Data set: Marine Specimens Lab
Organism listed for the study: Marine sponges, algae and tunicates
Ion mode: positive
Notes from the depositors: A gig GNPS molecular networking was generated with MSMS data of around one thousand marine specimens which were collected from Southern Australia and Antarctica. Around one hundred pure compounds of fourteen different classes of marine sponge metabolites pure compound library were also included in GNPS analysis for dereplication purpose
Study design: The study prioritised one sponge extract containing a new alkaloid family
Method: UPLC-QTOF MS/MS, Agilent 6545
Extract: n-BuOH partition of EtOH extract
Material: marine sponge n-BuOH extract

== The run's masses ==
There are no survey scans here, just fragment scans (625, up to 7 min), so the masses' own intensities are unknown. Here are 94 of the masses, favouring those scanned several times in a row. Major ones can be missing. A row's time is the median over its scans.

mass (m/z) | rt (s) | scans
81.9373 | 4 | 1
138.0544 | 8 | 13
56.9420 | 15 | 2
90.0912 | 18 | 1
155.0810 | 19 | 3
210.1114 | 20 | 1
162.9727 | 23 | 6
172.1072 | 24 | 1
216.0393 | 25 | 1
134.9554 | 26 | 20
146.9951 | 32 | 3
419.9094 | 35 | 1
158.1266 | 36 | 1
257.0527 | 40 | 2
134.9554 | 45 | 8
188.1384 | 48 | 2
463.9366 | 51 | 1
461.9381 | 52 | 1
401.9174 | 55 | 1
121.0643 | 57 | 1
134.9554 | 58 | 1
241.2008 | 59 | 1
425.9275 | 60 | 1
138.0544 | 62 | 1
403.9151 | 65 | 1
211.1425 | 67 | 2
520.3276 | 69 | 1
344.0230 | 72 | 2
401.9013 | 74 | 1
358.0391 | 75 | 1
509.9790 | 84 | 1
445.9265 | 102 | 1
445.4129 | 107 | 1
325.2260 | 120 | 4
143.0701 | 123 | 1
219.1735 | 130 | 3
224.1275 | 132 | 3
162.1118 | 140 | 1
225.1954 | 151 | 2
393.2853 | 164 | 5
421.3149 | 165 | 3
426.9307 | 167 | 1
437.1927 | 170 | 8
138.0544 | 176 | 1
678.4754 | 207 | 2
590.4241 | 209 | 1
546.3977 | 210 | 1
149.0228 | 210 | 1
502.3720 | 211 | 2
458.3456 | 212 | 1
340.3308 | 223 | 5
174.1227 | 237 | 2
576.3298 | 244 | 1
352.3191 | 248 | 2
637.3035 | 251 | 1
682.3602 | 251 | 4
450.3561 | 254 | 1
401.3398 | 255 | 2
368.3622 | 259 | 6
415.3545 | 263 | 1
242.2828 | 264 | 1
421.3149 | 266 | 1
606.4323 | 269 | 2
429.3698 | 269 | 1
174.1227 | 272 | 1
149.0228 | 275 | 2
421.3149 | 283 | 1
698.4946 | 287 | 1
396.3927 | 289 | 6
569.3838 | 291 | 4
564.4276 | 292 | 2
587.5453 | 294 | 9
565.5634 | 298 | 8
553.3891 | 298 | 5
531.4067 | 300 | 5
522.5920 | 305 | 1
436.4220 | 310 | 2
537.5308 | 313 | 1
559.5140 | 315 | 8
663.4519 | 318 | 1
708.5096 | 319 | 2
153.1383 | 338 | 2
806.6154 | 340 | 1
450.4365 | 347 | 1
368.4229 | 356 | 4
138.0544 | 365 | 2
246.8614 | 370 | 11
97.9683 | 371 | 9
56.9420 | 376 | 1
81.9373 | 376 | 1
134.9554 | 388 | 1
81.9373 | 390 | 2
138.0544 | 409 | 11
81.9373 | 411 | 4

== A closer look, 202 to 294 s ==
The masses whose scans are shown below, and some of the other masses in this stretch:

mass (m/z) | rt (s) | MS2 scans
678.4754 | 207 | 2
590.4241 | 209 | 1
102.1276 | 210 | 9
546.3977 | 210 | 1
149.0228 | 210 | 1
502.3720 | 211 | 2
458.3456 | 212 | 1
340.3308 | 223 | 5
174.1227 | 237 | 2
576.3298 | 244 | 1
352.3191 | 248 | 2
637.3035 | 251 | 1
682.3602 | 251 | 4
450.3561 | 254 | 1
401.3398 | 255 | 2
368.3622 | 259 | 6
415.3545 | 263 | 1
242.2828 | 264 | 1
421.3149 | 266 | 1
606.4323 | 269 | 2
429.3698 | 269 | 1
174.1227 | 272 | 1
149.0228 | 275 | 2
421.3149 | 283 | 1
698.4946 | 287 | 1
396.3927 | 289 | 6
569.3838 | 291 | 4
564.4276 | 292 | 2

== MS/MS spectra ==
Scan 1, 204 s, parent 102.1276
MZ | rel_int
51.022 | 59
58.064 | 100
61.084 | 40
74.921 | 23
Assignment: Likely formula C6H15N ([M+H]+, ion C6H16N+).

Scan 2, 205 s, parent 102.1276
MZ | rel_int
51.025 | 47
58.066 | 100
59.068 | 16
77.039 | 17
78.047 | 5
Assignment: Likely formula C6H15N ([M+H]+, ion C6H16N+). Likely class: Organonitrogen compounds.

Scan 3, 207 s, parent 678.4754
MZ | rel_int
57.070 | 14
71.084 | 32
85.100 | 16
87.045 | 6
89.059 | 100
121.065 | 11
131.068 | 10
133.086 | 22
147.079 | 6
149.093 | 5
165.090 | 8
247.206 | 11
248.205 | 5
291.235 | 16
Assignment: Fragments: 89.059 C4H9O2+, 71.084 C5H11+. Likely formula C35H64O11 ([M+NH4]+, ion C35H68NO11+). Likely class: Phenol ethers.
Structure candidates for C35H64O11 [M+NH4]+, most likely first:
- CCCCCCCCCc1ccc(OCCOCCOCCOCCOCCOCCOCCOCCOCCOCCO)cc1 (29%)
- CCCCCCC(C)(C)c1ccc(OCCOCCOCCOCCOCCOCCOCCOCCOCCOCCO)cc1 (14%)
- CC(C)C(C)CC(C)(C)c1ccc(OCCOCCOCCOCCOCCOCCOCCOCCOCCOCCO)cc1 (6%)
- CC(C)CCCCCCc1ccc(OCCOCCOCCOCCOCCOCCOCCOCCOCCOCCO)cc1 (3%)
- something else (48%)

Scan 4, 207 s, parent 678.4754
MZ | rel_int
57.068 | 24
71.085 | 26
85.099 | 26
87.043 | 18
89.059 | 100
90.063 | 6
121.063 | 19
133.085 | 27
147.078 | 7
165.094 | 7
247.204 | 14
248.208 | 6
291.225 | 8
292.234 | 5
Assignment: Assigned product ions: 133.085 C6H13O3+, 121.063 C8H9O+, 89.059 C4H9O2+, 71.085 C5H11+. Likely formula C35H64O11 ([M+NH4]+, ion C35H68NO11+). Likely class: Phenol ethers.
Structure candidates for C35H64O11 [M+NH4]+, most likely first:
- CCCCCCCCCc1ccc(OCCOCCOCCOCCOCCOCCOCCOCCOCCOCCO)cc1 (29%)
- CCCCCCC(C)(C)c1ccc(OCCOCCOCCOCCOCCOCCOCCOCCOCCOCCO)cc1 (14%)
- CC(C)C(C)CC(C)(C)c1ccc(OCCOCCOCCOCCOCCOCCOCCOCCOCCOCCO)cc1 (6%)
- CC(C)CCCCCCc1ccc(OCCOCCOCCOCCOCCOCCOCCOCCOCCOCCO)cc1 (3%)
- something else (48%)

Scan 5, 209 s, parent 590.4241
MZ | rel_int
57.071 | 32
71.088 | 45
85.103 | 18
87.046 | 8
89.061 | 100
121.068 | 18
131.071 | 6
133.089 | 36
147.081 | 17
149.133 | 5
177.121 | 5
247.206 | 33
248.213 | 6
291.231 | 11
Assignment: Best ion formula, uncertain: C31H60NO9+. A better scan would help confirm this. Some main peaks are unassigned, so the spectrum may be mixed.

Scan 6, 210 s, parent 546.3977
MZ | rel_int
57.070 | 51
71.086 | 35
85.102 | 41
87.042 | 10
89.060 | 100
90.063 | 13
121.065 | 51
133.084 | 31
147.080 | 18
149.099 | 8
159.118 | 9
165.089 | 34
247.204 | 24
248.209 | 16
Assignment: Peaks explained: 121.065 C8H9O+, 85.102 C6H13+, 57.070 C4H9+. The ion is C29H56NO8+.

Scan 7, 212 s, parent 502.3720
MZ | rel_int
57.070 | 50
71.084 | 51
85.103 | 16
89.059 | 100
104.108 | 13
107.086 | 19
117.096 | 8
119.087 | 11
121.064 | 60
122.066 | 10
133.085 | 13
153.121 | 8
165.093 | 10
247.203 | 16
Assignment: Assigned product ions: 247.203 C17H27O+, 121.064 C8H9O+, 107.086 C8H11+, 85.103 C6H13+, 71.084 C5H11+, 57.070 C4H9+. Likely formula C27H48O7 ([M+NH4]+, ion C27H52NO7+). Likely class: Phenol ethers.
Structure candidates for C27H48O7 [M+NH4]+, most likely first:
- CCCCCCCCCc1ccc(OCCOCCOCCOCCOCCOCCO)cc1 (38%)
- CCCCCCCCCc1ccccc1OCCOCCOCCOCCOCCOCCO (18%)
- CCCCCCC(C)(C)c1ccc(OCCOCCOCCOCCOCCOCCO)cc1 (3%)
- something else (41%)

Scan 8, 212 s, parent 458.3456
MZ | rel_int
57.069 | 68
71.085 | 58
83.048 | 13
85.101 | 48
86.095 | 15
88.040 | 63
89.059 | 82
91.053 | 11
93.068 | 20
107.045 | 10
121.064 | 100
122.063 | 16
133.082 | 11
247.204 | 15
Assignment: Fragment formulas: 121.064 C8H9O+, 71.085 C5H11+, 57.069 C4H9+. The ion is C25H48NO6+.

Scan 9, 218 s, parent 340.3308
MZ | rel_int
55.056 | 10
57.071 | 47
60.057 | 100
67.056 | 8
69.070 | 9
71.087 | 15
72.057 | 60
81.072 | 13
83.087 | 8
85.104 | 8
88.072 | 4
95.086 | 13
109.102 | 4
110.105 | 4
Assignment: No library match. Candidate ion formulas, none certain: C20H42N3O+ 0.37. Small ions: 95.086 C7H11+, 83.087 C6H11+, 69.070 C5H9+, 57.071 C4H9+.

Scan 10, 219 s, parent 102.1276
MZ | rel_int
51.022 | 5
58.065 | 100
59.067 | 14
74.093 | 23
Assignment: [M+H]+ of C6H15N, probably Triethylamine, CCN(CC)CC. Likely class: Organonitrogen compounds.
Structure candidates for C6H15N [M+H]+, most likely first:
- Triethylamine, CCN(CC)CC (75%)
- something else (25%)

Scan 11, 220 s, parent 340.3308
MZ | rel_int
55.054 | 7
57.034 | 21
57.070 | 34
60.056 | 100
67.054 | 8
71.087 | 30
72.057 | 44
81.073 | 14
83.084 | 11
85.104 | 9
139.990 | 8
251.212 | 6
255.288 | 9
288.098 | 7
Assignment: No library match. Candidate ion formulas, none certain: C20H42N3O+ 0.39. Small ions: 83.084 C6H11+, 71.087 C5H11+, 67.054 C5H7+, 57.070 C4H9+, 57.034 C3H5O+.

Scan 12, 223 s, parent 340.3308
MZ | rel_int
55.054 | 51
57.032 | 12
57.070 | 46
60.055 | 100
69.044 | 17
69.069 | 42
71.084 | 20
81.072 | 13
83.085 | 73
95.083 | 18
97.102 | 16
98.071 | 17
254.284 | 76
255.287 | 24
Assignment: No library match. Candidate ion formulas, none certain: C20H42N3O+ 0.88. Top candidate: [M+H]+ of C20H41N3O. Small ions: 83.085 C6H11+, 71.084 C5H11+, 69.069 C5H9+, 57.070 C4H9+, 55.054 C4H7+.

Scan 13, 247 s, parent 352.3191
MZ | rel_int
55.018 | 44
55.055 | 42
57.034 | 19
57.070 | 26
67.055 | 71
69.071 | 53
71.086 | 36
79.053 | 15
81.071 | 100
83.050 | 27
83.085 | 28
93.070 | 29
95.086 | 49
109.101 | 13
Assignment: Fragment formulas: 81.071 C6H9+, 67.055 C5H7+. The ion is C22H42NO2+.

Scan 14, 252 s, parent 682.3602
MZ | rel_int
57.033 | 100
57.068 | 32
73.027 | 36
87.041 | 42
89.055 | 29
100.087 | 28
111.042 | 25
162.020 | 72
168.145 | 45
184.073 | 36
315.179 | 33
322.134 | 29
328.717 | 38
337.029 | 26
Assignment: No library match. No confident formula. Small ions: 73.027 C3H5O2+, 57.033 C3H5O+.

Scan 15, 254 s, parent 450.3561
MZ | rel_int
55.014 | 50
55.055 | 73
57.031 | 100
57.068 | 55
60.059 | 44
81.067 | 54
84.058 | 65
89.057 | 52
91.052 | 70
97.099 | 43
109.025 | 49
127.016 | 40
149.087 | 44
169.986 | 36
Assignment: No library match. No confident formula. Small ions: 55.055 C4H7+.

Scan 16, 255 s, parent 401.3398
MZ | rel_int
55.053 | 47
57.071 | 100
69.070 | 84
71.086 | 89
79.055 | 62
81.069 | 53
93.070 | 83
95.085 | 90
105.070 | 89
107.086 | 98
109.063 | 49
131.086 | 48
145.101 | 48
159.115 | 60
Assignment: Fragment formulas: 107.086 C8H11+, 95.085 C7H11+, 57.071 C4H9+. Likely formula C27H44O2 ([M+H]+, ion C27H45O2+). Likely class: Steroids and steroid derivatives.

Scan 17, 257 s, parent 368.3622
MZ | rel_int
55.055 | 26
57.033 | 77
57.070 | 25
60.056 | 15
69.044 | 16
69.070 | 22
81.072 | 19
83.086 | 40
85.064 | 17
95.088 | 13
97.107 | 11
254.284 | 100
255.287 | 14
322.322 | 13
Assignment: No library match. Candidate ion formulas, none certain: C22H46N3O+ 0.22. Losses from the precursor: C2H6O to 322.322. Small ions: 83.086 C6H11+, 69.070 C5H9+, 57.070 C4H9+, 57.033 C3H5O+, 55.055 C4H7+.

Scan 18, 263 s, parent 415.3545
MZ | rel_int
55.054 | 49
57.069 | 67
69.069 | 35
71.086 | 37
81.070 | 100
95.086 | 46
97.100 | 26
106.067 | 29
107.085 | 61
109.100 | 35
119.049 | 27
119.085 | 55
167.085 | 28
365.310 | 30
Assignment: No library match. No confident formula. Small ions: 107.085 C8H11+, 95.086 C7H11+, 81.070 C6H9+, 57.069 C4H9+, 55.054 C4H7+.

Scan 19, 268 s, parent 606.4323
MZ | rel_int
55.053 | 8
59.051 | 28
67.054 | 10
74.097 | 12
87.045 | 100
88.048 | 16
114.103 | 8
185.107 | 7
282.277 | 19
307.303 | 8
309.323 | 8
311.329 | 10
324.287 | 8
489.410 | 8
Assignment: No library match. No confident formula. Small ions: 87.045 C4H7O2+, 74.097 C4H12N+, 67.054 C5H7+, 59.051 C3H7O+, 55.053 C4H7+.

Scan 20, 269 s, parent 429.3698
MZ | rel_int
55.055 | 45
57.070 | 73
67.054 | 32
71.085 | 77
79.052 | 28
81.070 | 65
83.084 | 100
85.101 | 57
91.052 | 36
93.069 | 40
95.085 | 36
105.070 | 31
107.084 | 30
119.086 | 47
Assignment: Assigned ions: 83.084 C6H11+, 71.085 C5H11+. Best ion formula, uncertain: C29H49O2+.

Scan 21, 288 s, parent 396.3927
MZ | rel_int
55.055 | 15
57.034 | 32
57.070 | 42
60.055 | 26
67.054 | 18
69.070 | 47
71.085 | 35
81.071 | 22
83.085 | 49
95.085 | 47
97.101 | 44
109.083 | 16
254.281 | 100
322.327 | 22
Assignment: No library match. No confident formula. Small ions: 97.101 C7H13+, 95.085 C7H11+, 83.085 C6H11+, 69.070 C5H9+, 57.070 C4H9+.

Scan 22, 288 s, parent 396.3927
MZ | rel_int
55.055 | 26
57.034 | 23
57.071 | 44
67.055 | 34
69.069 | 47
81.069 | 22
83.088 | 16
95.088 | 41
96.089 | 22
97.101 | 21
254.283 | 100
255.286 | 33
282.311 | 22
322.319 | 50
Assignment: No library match. Candidate ion formulas, none certain: C24H50N3O+ 0.12. Small ions: 69.069 C5H9+, 67.055 C5H7+, 57.071 C4H9+, 57.034 C3H5O+, 55.055 C4H7+.

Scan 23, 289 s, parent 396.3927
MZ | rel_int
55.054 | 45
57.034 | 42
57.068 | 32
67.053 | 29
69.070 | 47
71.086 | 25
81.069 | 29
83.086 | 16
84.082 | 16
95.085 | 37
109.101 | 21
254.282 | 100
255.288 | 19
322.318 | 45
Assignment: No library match. Candidate ion formulas, none certain: C24H50N3O+ 0.12. Small ions: 109.101 C8H13+, 71.086 C5H11+, 69.070 C5H9+, 57.034 C3H5O+, 55.054 C4H7+.

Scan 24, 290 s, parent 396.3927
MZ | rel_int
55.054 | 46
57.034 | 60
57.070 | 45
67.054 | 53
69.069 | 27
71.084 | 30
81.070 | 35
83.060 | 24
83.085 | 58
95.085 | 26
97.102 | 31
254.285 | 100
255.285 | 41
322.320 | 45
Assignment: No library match. Candidate ion formulas, none certain: C24H50N3O+ 0.14. Small ions: 83.085 C6H11+, 81.070 C6H9+, 57.070 C4H9+, 57.034 C3H5O+, 55.054 C4H7+.

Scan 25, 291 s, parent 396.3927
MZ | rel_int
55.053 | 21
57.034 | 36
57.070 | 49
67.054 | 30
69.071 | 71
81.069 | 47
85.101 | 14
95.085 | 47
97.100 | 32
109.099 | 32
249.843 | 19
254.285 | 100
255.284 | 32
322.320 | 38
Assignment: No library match. Candidate ion formulas, none certain: C24H50N3O+ 0.21. Small ions: 97.100 C7H13+, 95.085 C7H11+, 69.071 C5H9+, 57.070 C4H9+, 57.034 C3H5O+.

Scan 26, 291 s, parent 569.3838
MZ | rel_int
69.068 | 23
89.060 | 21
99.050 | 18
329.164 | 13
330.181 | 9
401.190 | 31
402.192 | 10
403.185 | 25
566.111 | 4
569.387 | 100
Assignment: The ion is C30H58NaO6S+. This ion alone may not settle the call.

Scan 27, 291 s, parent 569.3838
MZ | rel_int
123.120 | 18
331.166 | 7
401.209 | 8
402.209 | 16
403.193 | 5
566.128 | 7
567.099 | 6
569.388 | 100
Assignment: The ion is C30H58NaO6S+. This ion alone may not settle the call.

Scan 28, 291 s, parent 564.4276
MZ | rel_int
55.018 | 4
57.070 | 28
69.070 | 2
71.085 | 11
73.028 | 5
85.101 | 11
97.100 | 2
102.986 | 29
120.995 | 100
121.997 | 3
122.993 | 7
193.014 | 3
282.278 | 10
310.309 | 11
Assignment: Peaks explained: 120.995 C3H5O3S+, 102.986 C3H3O2S+, 85.101 C6H13+, 57.070 C4H9+. Likely formula C30H58O6S ([M+NH4]+, ion C30H62NO6S+).
Structure candidates for C30H58O6S [M+NH4]+, most likely first:
- Propanoic acid, 3,3'-sulfonylbis-, didodecyl ester, CCCCCCCCCCCCOC(=O)CCS(=O)(=O)CCC(=O)OCCCCCCCCCCCC (17%)
- CCCCCCCCCCC(C)OC(=O)CCS(=O)(=O)CCC(=O)OC(C)CCCCCCCCCC (in silico) (3%)
- something else (80%)

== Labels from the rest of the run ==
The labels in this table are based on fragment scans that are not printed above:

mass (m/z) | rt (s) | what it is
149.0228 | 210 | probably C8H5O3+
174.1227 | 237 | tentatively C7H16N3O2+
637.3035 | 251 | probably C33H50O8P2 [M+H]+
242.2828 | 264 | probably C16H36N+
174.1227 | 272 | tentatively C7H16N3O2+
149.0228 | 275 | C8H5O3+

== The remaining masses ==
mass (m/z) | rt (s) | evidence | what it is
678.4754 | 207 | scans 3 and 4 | probably C35H64O11 [M+NH4]+
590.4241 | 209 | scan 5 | tentatively C31H60NO9+ (the spectrum may be mixed)
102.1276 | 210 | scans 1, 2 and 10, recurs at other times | likely Triethylamine, C6H15N [M+H]+, usually a lab contaminant (perhaps background, or a peak's tail)
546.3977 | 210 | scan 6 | C29H56NO8+
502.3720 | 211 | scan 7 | probably C27H48O7 [M+NH4]+
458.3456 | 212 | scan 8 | C25H48NO6+
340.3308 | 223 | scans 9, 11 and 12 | unknown
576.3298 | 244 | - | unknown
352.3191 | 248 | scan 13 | C22H42NO2+
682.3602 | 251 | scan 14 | unknown
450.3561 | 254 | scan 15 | unknown
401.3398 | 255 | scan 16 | probably C27H44O2 [M+H]+
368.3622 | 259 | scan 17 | unknown
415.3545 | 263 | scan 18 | unknown
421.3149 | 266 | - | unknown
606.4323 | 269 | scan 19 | unknown
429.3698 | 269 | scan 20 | tentatively C29H49O2+
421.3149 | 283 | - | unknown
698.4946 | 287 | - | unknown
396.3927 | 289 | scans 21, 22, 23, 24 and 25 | unknown
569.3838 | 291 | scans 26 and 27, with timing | probably [M+Na]+ of the molecule that gives 564.4276 (C30H58O6S)
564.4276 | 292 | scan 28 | probably C30H58O6S [M+NH4]+

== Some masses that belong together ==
- At 292 s, 2 masses probably come from one molecule, C30H58O6S: 564.4276 [M+NH4]+ and 569.3838 [M+Na]+.